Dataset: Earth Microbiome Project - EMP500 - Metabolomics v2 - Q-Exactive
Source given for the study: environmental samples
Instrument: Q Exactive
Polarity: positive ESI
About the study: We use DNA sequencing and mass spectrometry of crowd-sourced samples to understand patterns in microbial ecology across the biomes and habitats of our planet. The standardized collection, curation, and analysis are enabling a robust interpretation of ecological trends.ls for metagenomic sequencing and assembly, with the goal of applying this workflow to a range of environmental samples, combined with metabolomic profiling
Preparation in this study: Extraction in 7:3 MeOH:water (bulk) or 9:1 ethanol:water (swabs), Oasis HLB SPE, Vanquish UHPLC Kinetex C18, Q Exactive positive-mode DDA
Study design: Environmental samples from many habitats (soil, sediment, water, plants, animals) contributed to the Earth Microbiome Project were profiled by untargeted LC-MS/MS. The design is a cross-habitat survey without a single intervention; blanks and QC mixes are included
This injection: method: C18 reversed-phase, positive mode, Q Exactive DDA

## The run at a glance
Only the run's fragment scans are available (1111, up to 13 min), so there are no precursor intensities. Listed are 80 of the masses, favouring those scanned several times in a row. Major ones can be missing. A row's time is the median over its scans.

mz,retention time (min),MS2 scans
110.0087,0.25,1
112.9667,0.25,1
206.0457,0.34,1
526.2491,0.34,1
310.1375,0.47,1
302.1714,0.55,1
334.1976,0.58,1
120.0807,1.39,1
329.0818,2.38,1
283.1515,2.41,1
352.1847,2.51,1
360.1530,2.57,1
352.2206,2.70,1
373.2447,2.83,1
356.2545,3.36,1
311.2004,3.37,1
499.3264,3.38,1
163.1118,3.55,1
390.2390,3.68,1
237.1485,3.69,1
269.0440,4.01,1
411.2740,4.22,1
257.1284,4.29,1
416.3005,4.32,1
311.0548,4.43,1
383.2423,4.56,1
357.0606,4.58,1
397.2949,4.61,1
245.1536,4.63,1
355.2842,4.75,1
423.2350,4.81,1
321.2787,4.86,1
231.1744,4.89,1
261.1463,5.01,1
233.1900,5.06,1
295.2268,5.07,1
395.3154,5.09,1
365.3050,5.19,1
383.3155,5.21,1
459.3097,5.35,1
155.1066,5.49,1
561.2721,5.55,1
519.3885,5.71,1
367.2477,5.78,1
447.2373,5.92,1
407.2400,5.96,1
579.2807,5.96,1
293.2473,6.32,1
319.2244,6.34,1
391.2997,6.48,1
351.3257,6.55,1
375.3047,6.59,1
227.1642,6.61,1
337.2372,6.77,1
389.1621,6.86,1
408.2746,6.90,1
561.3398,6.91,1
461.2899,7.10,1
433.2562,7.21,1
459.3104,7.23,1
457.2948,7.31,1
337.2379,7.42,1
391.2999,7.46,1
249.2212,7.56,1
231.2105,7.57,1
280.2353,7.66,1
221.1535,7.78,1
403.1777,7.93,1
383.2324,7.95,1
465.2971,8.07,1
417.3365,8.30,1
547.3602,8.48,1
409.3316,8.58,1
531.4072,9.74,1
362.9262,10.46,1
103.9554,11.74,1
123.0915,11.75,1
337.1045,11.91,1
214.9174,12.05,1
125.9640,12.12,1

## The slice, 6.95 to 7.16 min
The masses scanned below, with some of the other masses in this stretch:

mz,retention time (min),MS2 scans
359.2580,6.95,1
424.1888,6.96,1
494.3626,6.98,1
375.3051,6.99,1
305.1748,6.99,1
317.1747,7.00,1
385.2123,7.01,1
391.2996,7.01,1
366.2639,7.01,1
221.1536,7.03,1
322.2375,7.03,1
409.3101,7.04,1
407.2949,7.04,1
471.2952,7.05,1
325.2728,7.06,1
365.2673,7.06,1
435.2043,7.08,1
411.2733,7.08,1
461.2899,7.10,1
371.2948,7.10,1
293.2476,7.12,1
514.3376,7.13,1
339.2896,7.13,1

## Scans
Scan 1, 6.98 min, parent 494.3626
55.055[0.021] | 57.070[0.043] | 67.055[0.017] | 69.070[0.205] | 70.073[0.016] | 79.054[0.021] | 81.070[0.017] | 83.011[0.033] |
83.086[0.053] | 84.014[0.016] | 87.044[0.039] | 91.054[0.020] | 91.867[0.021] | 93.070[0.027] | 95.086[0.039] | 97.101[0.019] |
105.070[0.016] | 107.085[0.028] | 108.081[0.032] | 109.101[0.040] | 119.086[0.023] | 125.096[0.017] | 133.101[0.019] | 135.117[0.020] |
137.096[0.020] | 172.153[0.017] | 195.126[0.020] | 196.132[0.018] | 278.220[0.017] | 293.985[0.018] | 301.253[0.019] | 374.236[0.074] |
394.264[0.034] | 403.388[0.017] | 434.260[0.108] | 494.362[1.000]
By mass alone: 137.096 C9H13O+, 125.096 C8H13O+, 119.086 C9H11+, 109.101 C8H13+, 108.081 C7H10N+, 107.085 C8H11+, 105.070 C8H9+, 97.101 C7H13+, 95.086 C7H11+, 93.070 C7H9+, 91.054 C7H7+, 87.044 C4H7O2+, 83.086 C6H11+, 81.070 C6H9+, 79.054 C6H7+, 69.070 C5H9+, 67.055 C5H7+.

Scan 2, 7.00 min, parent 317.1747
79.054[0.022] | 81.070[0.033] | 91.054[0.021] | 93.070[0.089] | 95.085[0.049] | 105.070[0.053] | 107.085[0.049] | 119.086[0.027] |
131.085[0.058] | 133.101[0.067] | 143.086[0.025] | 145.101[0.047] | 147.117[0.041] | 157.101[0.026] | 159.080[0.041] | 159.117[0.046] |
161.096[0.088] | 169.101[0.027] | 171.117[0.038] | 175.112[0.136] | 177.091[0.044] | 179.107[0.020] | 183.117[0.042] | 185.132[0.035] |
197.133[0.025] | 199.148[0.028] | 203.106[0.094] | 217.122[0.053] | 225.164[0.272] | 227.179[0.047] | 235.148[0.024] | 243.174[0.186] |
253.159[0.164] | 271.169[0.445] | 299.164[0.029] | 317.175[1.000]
Likely formula C19H24O4 ([M+H]+, ion C19H25O4+). Estimated probability 0.95.
Peaks:
m/z 317.175 C19H25O4+ (precursor)
m/z 299.164 C19H23O3+ (loss of H2O)
m/z 271.169 C18H23O2+ (loss of CH2O2)
m/z 253.159 C18H21O+ (loss of CH2O2 + H2O)
m/z 243.174 C17H23O+ (loss of C2H2O3)
m/z 235.148 C18H19+
m/z 227.179 C17H23+ (loss of C2H2O4)
m/z 225.164 C17H21+ (loss of C2H4O4)
m/z 217.122 C14H17O2+
m/z 203.106 C13H15O2+
m/z 199.148 C15H19+
m/z 197.133 C15H17+
m/z 185.132 C14H17+
m/z 183.117 C14H15+
m/z 179.107 C11H15O2+
m/z 177.091 C11H13O2+
m/z 175.112 C12H15O+
m/z 171.117 C13H15+
m/z 169.101 C13H13+
m/z 161.096 C11H13O+
m/z 159.117 C12H15+
m/z 159.080 C11H11O+
m/z 157.101 C12H13+
m/z 143.086 C11H11+
m/z 119.086 C9H11+
m/z 107.085 C8H11+
m/z 105.070 C8H9+
m/z 95.085 C7H11+
m/z 93.070 C7H9+
m/z 91.054 C7H7+
m/z 81.070 C6H9+
m/z 79.054 C6H7+
Structure candidates for C19H24O4 [M+H]+, most likely first:
CC1=CC23CC1CCC2C12CCCC(C)(C(=O)O1)C2C3C(=O)O (0.21)
C=C1CC2(C=O)CC1CCC2C1CCCC2(C)C(=O)OC(=O)C12 (0.04)
C=C1CC23CC1CCC2C1CCC(O)C2(C)C(=O)OC(=O)C3C12 (0.04)
other (0.71)

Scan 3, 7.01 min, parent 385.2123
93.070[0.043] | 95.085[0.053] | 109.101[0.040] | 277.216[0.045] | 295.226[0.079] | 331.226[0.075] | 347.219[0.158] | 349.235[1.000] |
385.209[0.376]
Precursor loses HCl to 349.235. By mass alone: 95.085 C7H11+.

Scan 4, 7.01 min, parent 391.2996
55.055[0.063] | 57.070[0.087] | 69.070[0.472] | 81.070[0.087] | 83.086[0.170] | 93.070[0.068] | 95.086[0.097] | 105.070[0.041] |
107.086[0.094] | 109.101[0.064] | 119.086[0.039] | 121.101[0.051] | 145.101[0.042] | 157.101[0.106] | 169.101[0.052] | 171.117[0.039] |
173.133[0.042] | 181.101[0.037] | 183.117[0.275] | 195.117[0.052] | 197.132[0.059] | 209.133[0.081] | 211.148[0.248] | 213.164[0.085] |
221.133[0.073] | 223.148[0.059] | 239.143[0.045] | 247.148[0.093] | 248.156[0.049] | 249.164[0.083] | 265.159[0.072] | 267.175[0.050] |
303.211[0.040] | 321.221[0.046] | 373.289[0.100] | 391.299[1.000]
Composition C28H39O+; not identified further. Estimated probability 0.92.
Peaks:
m/z 391.299 C28H39O+ (precursor)
m/z 373.289 C28H37+ (loss of H2O)
m/z 321.221 C23H29O+ (loss of C5H10)
m/z 303.211 C23H27+ (loss of C5H12O)
m/z 267.175 C19H23O+
m/z 265.159 C19H21O+
m/z 249.164 C19H21+
m/z 248.156 C19H20+•
m/z 247.148 C19H19+
m/z 239.143 C17H19O+
m/z 223.148 C17H19+
m/z 221.133 C17H17+
m/z 213.164 C16H21+
m/z 211.148 C16H19+
m/z 209.133 C16H17+
m/z 197.132 C15H17+
m/z 195.117 C15H15+
m/z 183.117 C14H15+
m/z 181.101 C14H13+
m/z 173.133 C13H17+
m/z 171.117 C13H15+
m/z 169.101 C13H13+
m/z 157.101 C12H13+
m/z 119.086 C9H11+
m/z 109.101 C8H13+
m/z 107.086 C8H11+
m/z 105.070 C8H9+
m/z 95.086 C7H11+
m/z 93.070 C7H9+
m/z 83.086 C6H11+
m/z 81.070 C6H9+
m/z 69.070 C5H9+
m/z 57.070 C4H9+
m/z 55.055 C4H7+

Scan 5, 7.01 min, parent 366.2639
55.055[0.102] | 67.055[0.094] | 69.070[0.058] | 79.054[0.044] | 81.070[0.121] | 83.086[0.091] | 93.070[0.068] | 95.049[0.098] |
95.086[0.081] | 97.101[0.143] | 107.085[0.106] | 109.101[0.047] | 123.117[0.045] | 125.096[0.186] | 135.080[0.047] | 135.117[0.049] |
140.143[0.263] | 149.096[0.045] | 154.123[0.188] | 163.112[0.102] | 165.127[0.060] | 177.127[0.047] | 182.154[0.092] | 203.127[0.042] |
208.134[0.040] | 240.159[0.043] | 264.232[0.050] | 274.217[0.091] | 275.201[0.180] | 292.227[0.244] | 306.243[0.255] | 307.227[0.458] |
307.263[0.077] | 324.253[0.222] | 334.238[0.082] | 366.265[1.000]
Composition C21H36NO4+; not identified further. Estimated probability 0.99.
Peaks:
m/z 366.265 C21H36NO4+ (precursor)
m/z 334.238 C20H32NO3+ (loss of CH4O)
m/z 324.253 C19H34NO3+ (loss of C2H2O)
m/z 307.263 C20H35O2+ (loss of CHNO2)
m/z 307.227 C19H31O3+ (loss of C2H5NO)
m/z 306.243 C19H32NO2+ (loss of C2H4O2)
m/z 292.227 C18H30NO2+ (loss of C3H6O2)
m/z 275.201 C18H27O2+ (loss of C3H9NO2)
m/z 274.217 C18H28NO+ (loss of C3H8O3)
m/z 264.232 C17H30NO+
m/z 240.159 C13H22NO3+
m/z 208.134 C12H18NO2+
m/z 203.127 C10H19O4+
m/z 182.154 C11H20NO+
m/z 177.127 C12H17O+
m/z 165.127 C11H17O+
m/z 163.112 C11H15O+
m/z 154.123 C9H16NO+
m/z 149.096 C10H13O+
m/z 140.143 C9H18N+
m/z 135.080 C9H11O+
m/z 125.096 C8H13O+
m/z 123.117 C9H15+
m/z 109.101 C8H13+
m/z 107.085 C8H11+
m/z 97.101 C7H13+
m/z 95.086 C7H11+
m/z 95.049 C6H7O+
m/z 93.070 C7H9+
m/z 83.086 C6H11+
m/z 81.070 C6H9+
m/z 79.054 C6H7+
m/z 69.070 C5H9+
m/z 67.055 C5H7+
m/z 55.055 C4H7+

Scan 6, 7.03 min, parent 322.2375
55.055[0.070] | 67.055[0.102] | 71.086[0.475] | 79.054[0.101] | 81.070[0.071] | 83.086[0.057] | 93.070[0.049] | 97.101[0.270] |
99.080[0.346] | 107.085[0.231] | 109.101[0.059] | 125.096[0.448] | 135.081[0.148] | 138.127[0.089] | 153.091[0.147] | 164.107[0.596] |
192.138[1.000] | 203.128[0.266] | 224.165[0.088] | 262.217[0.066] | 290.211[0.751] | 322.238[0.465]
Likely formula C19H31NO3 ([M+H]+, ion C19H32NO3+). Estimated probability 0.99.
Peaks:
m/z 322.238 C19H32NO3+ (precursor)
m/z 290.211 C18H28NO2+ (loss of CH4O)
m/z 262.217 C17H28NO+ (loss of C2H4O2)
m/z 224.165 C13H22NO2+ (loss of C6H10O)
m/z 192.138 C12H18NO+
m/z 164.107 C10H14NO+
m/z 153.091 C9H13O2+
m/z 138.127 C9H16N+
m/z 135.081 C9H11O+
m/z 125.096 C8H13O+
m/z 109.101 C8H13+
m/z 107.085 C8H11+
m/z 99.080 C6H11O+
m/z 97.101 C7H13+
m/z 93.070 C7H9+
m/z 83.086 C6H11+
m/z 81.070 C6H9+
m/z 79.054 C6H7+
m/z 71.086 C5H11+
m/z 67.055 C5H7+
m/z 55.055 C4H7+

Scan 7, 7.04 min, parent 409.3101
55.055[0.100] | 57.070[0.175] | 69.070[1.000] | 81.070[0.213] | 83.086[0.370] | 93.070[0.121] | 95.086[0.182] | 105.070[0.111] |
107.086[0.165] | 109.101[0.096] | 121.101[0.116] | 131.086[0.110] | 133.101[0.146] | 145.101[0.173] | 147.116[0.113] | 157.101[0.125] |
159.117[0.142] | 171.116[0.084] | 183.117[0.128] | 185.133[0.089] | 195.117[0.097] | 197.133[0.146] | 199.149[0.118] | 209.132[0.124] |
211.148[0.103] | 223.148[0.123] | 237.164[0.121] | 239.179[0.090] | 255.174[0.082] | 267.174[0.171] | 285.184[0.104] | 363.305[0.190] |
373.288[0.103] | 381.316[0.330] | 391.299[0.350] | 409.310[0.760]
Tentative composition C28H41O2+. Estimated probability 0.81.
Peaks:
m/z 409.310 C28H41O2+ (precursor)
m/z 391.299 C28H39O+ (loss of H2O)
m/z 381.316 C27H41O+ (loss of CO)
m/z 373.288 C28H37+ (loss of 2 H2O)
m/z 363.305 C27H39+ (loss of CH2O2)
m/z 285.184 C19H25O2+
m/z 267.174 C19H23O+
m/z 255.174 C18H23O+
m/z 239.179 C18H23+
m/z 237.164 C18H21+
m/z 223.148 C17H19+
m/z 211.148 C16H19+
m/z 209.132 C16H17+
m/z 199.149 C15H19+
m/z 197.133 C15H17+
m/z 195.117 C15H15+
m/z 185.133 C14H17+
m/z 183.117 C14H15+
m/z 171.116 C13H15+
m/z 159.117 C12H15+
m/z 157.101 C12H13+
m/z 109.101 C8H13+
m/z 107.086 C8H11+
m/z 105.070 C8H9+
m/z 95.086 C7H11+
m/z 93.070 C7H9+
m/z 83.086 C6H11+
m/z 81.070 C6H9+
m/z 69.070 C5H9+
m/z 57.070 C4H9+
m/z 55.055 C4H7+

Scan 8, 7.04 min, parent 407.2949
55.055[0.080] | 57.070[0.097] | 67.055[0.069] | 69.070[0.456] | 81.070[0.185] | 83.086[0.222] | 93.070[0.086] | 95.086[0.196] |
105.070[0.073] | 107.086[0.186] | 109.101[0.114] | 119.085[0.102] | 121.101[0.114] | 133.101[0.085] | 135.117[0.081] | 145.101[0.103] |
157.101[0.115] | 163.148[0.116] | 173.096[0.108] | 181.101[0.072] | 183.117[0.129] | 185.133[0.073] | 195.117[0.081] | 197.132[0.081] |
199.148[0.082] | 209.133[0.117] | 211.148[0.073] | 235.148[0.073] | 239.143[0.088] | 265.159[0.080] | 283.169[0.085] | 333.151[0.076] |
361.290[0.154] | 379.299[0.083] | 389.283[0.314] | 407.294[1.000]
Tentative composition C28H39O2+. Estimated probability 0.74.
Peaks:
m/z 407.294 C28H39O2+ (precursor)
m/z 389.283 C28H37O+ (loss of H2O)
m/z 379.299 C27H39O+ (loss of CO)
m/z 283.169 C19H23O2+
m/z 265.159 C19H21O+
m/z 239.143 C17H19O+
m/z 235.148 C18H19+
m/z 211.148 C16H19+
m/z 209.133 C16H17+
m/z 199.148 C15H19+
m/z 197.132 C15H17+
m/z 195.117 C15H15+
m/z 185.133 C14H17+
m/z 183.117 C14H15+
m/z 181.101 C14H13+
m/z 173.096 C12H13O+
m/z 163.148 C12H19+
m/z 157.101 C12H13+
m/z 119.085 C9H11+
m/z 109.101 C8H13+
m/z 107.086 C8H11+
m/z 105.070 C8H9+
m/z 95.086 C7H11+
m/z 93.070 C7H9+
m/z 83.086 C6H11+
m/z 81.070 C6H9+
m/z 69.070 C5H9+
m/z 67.055 C5H7+
m/z 57.070 C4H9+
m/z 55.055 C4H7+

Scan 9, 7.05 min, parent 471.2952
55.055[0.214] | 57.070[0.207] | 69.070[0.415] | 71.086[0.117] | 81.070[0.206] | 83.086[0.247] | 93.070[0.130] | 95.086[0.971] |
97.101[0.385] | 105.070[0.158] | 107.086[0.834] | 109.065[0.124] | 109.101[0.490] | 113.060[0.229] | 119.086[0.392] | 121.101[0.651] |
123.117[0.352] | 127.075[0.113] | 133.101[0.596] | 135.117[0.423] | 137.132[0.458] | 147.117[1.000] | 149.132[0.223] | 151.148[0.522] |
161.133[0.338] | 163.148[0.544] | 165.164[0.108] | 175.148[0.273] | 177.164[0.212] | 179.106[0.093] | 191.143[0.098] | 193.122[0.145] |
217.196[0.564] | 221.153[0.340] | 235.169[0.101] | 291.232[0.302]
Likely formula C25H42O8 ([M+H]+, ion C25H43O8+). Estimated probability 0.82.
Peaks:
m/z 291.232 C19H31O2+
m/z 235.169 C15H23O2+
m/z 221.153 C14H21O2+
m/z 217.196 C16H25+
m/z 193.122 C12H17O2+
m/z 191.143 C13H19O+
m/z 179.106 C11H15O2+
m/z 177.164 C13H21+
m/z 175.148 C13H19+
m/z 165.164 C12H21+
m/z 163.148 C12H19+
m/z 161.133 C12H17+
m/z 151.148 C11H19+
m/z 149.132 C11H17+
m/z 137.132 C10H17+
m/z 127.075 C7H11O2+
m/z 123.117 C9H15+
m/z 119.086 C9H11+
m/z 113.060 C6H9O2+
m/z 109.101 C8H13+
m/z 109.065 C7H9O+
m/z 107.086 C8H11+
m/z 105.070 C8H9+
m/z 97.101 C7H13+
m/z 95.086 C7H11+
m/z 93.070 C7H9+
m/z 83.086 C6H11+
m/z 81.070 C6H9+
m/z 71.086 C5H11+
m/z 69.070 C5H9+
m/z 57.070 C4H9+
m/z 55.055 C4H7+

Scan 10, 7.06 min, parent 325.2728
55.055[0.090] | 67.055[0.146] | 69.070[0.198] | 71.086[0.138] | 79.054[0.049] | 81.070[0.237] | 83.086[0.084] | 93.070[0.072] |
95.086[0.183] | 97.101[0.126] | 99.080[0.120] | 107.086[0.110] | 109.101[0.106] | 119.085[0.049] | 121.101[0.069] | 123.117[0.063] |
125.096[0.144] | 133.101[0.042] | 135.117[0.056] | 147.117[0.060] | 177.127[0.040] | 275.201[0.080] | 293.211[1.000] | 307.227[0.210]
Composition C20H37O3+; not identified further. Estimated probability 0.98.
Peaks:
m/z 177.127 C12H17O+
m/z 125.096 C8H13O+
m/z 123.117 C9H15+
m/z 119.085 C9H11+
m/z 109.101 C8H13+
m/z 107.086 C8H11+
m/z 99.080 C6H11O+
m/z 97.101 C7H13+
m/z 95.086 C7H11+
m/z 93.070 C7H9+
m/z 83.086 C6H11+
m/z 81.070 C6H9+
m/z 79.054 C6H7+
m/z 71.086 C5H11+
m/z 69.070 C5H9+
m/z 67.055 C5H7+
m/z 55.055 C4H7+

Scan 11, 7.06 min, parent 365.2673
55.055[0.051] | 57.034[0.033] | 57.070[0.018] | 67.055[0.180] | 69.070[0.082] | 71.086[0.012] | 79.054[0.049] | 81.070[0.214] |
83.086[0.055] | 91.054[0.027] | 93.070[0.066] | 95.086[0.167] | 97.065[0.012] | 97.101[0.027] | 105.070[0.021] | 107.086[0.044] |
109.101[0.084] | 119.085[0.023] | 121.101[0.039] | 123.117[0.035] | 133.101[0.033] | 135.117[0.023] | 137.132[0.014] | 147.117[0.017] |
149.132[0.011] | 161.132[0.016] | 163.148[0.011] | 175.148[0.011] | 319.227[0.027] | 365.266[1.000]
Likely formula C20H38O4 ([M+Na]+, ion C20H38NaO4+). Estimated probability 0.89.
Peaks:
m/z 365.266 C20H38NaO4+ (precursor)
m/z 175.148 C13H19+
m/z 163.148 C12H19+
m/z 161.132 C12H17+
m/z 149.132 C11H17+
m/z 137.132 C10H17+
m/z 123.117 C9H15+
m/z 119.085 C9H11+
m/z 109.101 C8H13+
m/z 107.086 C8H11+
m/z 105.070 C8H9+
m/z 97.101 C7H13+
m/z 97.065 C6H9O+
m/z 95.086 C7H11+
m/z 93.070 C7H9+
m/z 91.054 C7H7+
m/z 83.086 C6H11+
m/z 81.070 C6H9+
m/z 79.054 C6H7+
m/z 71.086 C5H11+
m/z 69.070 C5H9+
m/z 67.055 C5H7+
m/z 57.070 C4H9+
m/z 57.034 C3H5O+
m/z 55.055 C4H7+
Structure candidates for C20H38O4 [M+Na]+, most likely first:
12-acetyloxyoctadecanoic acid, CCCCCCC(CCCCCCCCCCC(=O)O)OC(C)=O (0.09)
9-acetyloxyoctadecanoic acid, CCCCCCCCCC(CCCCCCCC(=O)O)OC(C)=O (0.08)
8-acetyloxyoctadecanoic acid, CCCCCCCCCCC(CCCCCCC(=O)O)OC(C)=O (0.05)
10-acetyloxyoctadecanoic acid, CCCCCCCCC(CCCCCCCCC(=O)O)OC(C)=O (0.05)
other (0.73)

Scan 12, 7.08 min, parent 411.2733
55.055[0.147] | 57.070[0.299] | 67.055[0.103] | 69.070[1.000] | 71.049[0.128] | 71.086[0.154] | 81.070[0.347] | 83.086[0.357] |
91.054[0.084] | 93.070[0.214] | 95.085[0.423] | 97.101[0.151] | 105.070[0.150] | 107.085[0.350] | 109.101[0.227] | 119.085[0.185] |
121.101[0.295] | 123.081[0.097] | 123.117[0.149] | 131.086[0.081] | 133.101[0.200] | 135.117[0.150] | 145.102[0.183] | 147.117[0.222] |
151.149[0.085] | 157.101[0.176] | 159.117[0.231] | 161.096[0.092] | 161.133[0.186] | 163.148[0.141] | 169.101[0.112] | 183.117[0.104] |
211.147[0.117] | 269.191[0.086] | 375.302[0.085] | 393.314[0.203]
By mass alone: 169.101 C13H13+, 163.148 C12H19+, 161.133 C12H17+, 159.117 C12H15+, 157.101 C12H13+, 123.117 C9H15+, 123.081 C8H11O+, 119.085 C9H11+, 109.101 C8H13+, 107.085 C8H11+, 105.070 C8H9+, 97.101 C7H13+, 95.085 C7H11+, 93.070 C7H9+, 91.054 C7H7+, 83.086 C6H11+, 81.070 C6H9+, 71.086 C5H11+, 71.049 C4H7O+, 69.070 C5H9+, 67.055 C5H7+. Candidate ion formulas, none certain: C23H39O6+ 0.46.

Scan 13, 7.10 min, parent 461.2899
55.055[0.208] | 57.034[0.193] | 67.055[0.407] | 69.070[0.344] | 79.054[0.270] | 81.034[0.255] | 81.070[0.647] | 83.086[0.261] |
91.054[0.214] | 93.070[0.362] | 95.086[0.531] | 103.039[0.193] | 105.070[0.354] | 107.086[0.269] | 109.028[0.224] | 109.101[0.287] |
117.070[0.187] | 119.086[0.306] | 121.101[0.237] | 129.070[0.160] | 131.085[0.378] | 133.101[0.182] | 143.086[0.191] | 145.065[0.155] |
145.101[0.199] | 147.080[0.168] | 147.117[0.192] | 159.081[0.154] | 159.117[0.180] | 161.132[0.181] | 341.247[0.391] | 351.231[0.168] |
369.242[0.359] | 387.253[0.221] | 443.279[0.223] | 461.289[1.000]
Composition C27H41O6+; not identified further. Estimated probability 0.97.
Peaks:
m/z 461.289 C27H41O6+ (precursor)
m/z 443.279 C27H39O5+ (loss of H2O)
m/z 387.253 C24H35O4+ (loss of C3H6O2)
m/z 369.242 C24H33O3+ (loss of C3H8O3)
m/z 351.231 C24H31O2+
m/z 341.247 C23H33O2+
m/z 161.132 C12H17+
m/z 159.117 C12H15+
m/z 159.081 C11H11O+
m/z 147.080 C10H11O+
m/z 145.065 C10H9O+
m/z 143.086 C11H11+
m/z 129.070 C10H9+
m/z 119.086 C9H11+
m/z 117.070 C9H9+
m/z 109.101 C8H13+
m/z 109.028 C6H5O2+
m/z 107.086 C8H11+
m/z 105.070 C8H9+
m/z 103.039 C4H7O3+
m/z 95.086 C7H11+
m/z 93.070 C7H9+
m/z 91.054 C7H7+
m/z 83.086 C6H11+
m/z 81.070 C6H9+
m/z 81.034 C5H5O+
m/z 79.054 C6H7+
m/z 69.070 C5H9+
m/z 67.055 C5H7+
m/z 57.034 C3H5O+
m/z 55.055 C4H7+

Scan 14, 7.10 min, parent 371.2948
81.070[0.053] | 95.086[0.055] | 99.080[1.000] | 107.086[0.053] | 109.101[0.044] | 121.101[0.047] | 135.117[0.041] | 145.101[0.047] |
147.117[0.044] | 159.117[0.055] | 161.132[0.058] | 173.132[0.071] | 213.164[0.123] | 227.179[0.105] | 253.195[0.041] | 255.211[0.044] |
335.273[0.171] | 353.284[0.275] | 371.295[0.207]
Composition C25H39O2+; not identified further. Estimated probability 1.00. Class: Steroids and steroid derivatives.
Peaks:
m/z 371.295 C25H39O2+ (precursor)
m/z 353.284 C25H37O+ (loss of H2O)
m/z 335.273 C25H35+ (loss of 2 H2O)
m/z 255.211 C19H27+
m/z 253.195 C19H25+
m/z 227.179 C17H23+
m/z 213.164 C16H21+
m/z 173.132 C13H17+
m/z 161.132 C12H17+
m/z 159.117 C12H15+
m/z 109.101 C8H13+
m/z 107.086 C8H11+
m/z 99.080 C6H11O+
m/z 95.086 C7H11+
m/z 81.070 C6H9+
Structure candidates, most likely first:
CC(=O)CCC(C)C1CCC2=C3CCC4CC(O)CCC4(C)C3CC(O)C21C as [M+H-H2O]+ (0.10)
CC(=O)CCC(C)C1CCC2C3C(O)CC4CC(=O)CCC4(C)C3CCC12C as [M+H-H2O]+ (0.08)
26,27-dinor-3,6,12-trihydroxy-5-cholestan-24-one, CC(=O)CCC(C)C1CCC2C3C(O)CC4CC(O)CCC4(C)C3CC(O)C12C as [M+H-2H2O]+ (0.08)
CC(C=O)CC(C)C1CCC2C3C(O)CC4CC(O)CCC4(C)C3CC(O)C12C as [M+H-2H2O]+ (0.04)
CC(=O)CCC(C)C1=CCC2C3CC=C4CC(O)CCC4(C)C3CCC12C as [M+H]+ (0.03)
other (0.67)

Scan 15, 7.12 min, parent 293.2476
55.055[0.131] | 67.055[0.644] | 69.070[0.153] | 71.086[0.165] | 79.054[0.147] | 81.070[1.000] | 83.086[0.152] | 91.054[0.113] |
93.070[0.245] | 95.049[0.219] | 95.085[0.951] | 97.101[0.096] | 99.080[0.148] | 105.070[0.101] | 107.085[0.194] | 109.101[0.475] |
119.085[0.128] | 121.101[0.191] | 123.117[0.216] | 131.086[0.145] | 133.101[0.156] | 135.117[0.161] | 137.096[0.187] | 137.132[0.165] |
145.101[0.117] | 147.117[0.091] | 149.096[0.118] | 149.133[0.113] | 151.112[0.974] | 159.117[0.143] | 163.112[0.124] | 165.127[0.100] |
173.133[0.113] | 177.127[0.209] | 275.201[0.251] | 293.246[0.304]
A weak lead: FA 18:3 methyl ester, C19H32O2, [M+H]+. Estimated probability 0.57.
Peaks:
m/z 293.246 C19H33O2+ (precursor)
m/z 177.127 C12H17O+
m/z 165.127 C11H17O+
m/z 163.112 C11H15O+
m/z 159.117 C12H15+
m/z 151.112 C10H15O+
m/z 149.133 C11H17+
m/z 149.096 C10H13O+
m/z 137.132 C10H17+
m/z 137.096 C9H13O+
m/z 123.117 C9H15+
m/z 119.085 C9H11+
m/z 109.101 C8H13+
m/z 107.085 C8H11+
m/z 105.070 C8H9+
m/z 99.080 C6H11O+
m/z 97.101 C7H13+
m/z 95.085 C7H11+
m/z 95.049 C6H7O+
m/z 93.070 C7H9+
m/z 91.054 C7H7+
m/z 83.086 C6H11+
m/z 81.070 C6H9+
m/z 79.054 C6H7+
m/z 71.086 C5H11+
m/z 69.070 C5H9+
m/z 67.055 C5H7+
m/z 55.055 C4H7+

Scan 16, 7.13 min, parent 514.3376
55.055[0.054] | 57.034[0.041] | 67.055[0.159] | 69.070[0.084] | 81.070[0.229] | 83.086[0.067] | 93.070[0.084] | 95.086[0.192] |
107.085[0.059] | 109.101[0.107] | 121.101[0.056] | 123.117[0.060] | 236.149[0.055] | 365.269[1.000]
Tentative composition C27H48NO8+. Estimated probability 0.57.
Peaks:
m/z 365.269 C22H37O4+
m/z 236.149 C10H22NO5+
m/z 123.117 C9H15+
m/z 109.101 C8H13+
m/z 107.085 C8H11+
m/z 95.086 C7H11+
m/z 93.070 C7H9+
m/z 83.086 C6H11+
m/z 81.070 C6H9+
m/z 69.070 C5H9+
m/z 67.055 C5H7+
m/z 57.034 C3H5O+
m/z 55.055 C4H7+

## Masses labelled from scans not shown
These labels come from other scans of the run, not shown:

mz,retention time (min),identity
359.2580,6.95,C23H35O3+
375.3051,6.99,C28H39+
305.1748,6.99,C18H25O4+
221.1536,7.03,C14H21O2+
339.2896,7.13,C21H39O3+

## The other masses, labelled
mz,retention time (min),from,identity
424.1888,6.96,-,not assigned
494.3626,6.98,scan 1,not assigned
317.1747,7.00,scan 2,probably C19H24O4 [M+H]+
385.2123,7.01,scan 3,not assigned
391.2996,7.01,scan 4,C28H39O+
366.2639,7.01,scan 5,C21H36NO4+
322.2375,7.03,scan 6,probably C19H31NO3 [M+H]+
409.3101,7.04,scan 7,tentatively C28H41O2+
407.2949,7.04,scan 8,tentatively C28H39O2+
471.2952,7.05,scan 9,probably C25H42O8 [M+H]+
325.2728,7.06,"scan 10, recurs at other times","C20H37O3+ (perhaps background, or a peak's tail)"
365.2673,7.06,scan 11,probably C20H38O4 [M+Na]+
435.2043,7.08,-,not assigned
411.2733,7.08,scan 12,not assigned
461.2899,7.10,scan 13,C27H41O6+
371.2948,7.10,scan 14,C25H39O2+
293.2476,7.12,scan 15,"tentatively FA 18:3 methyl ester, C19H32O2 [M+H]+"
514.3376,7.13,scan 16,tentatively C27H48NO8+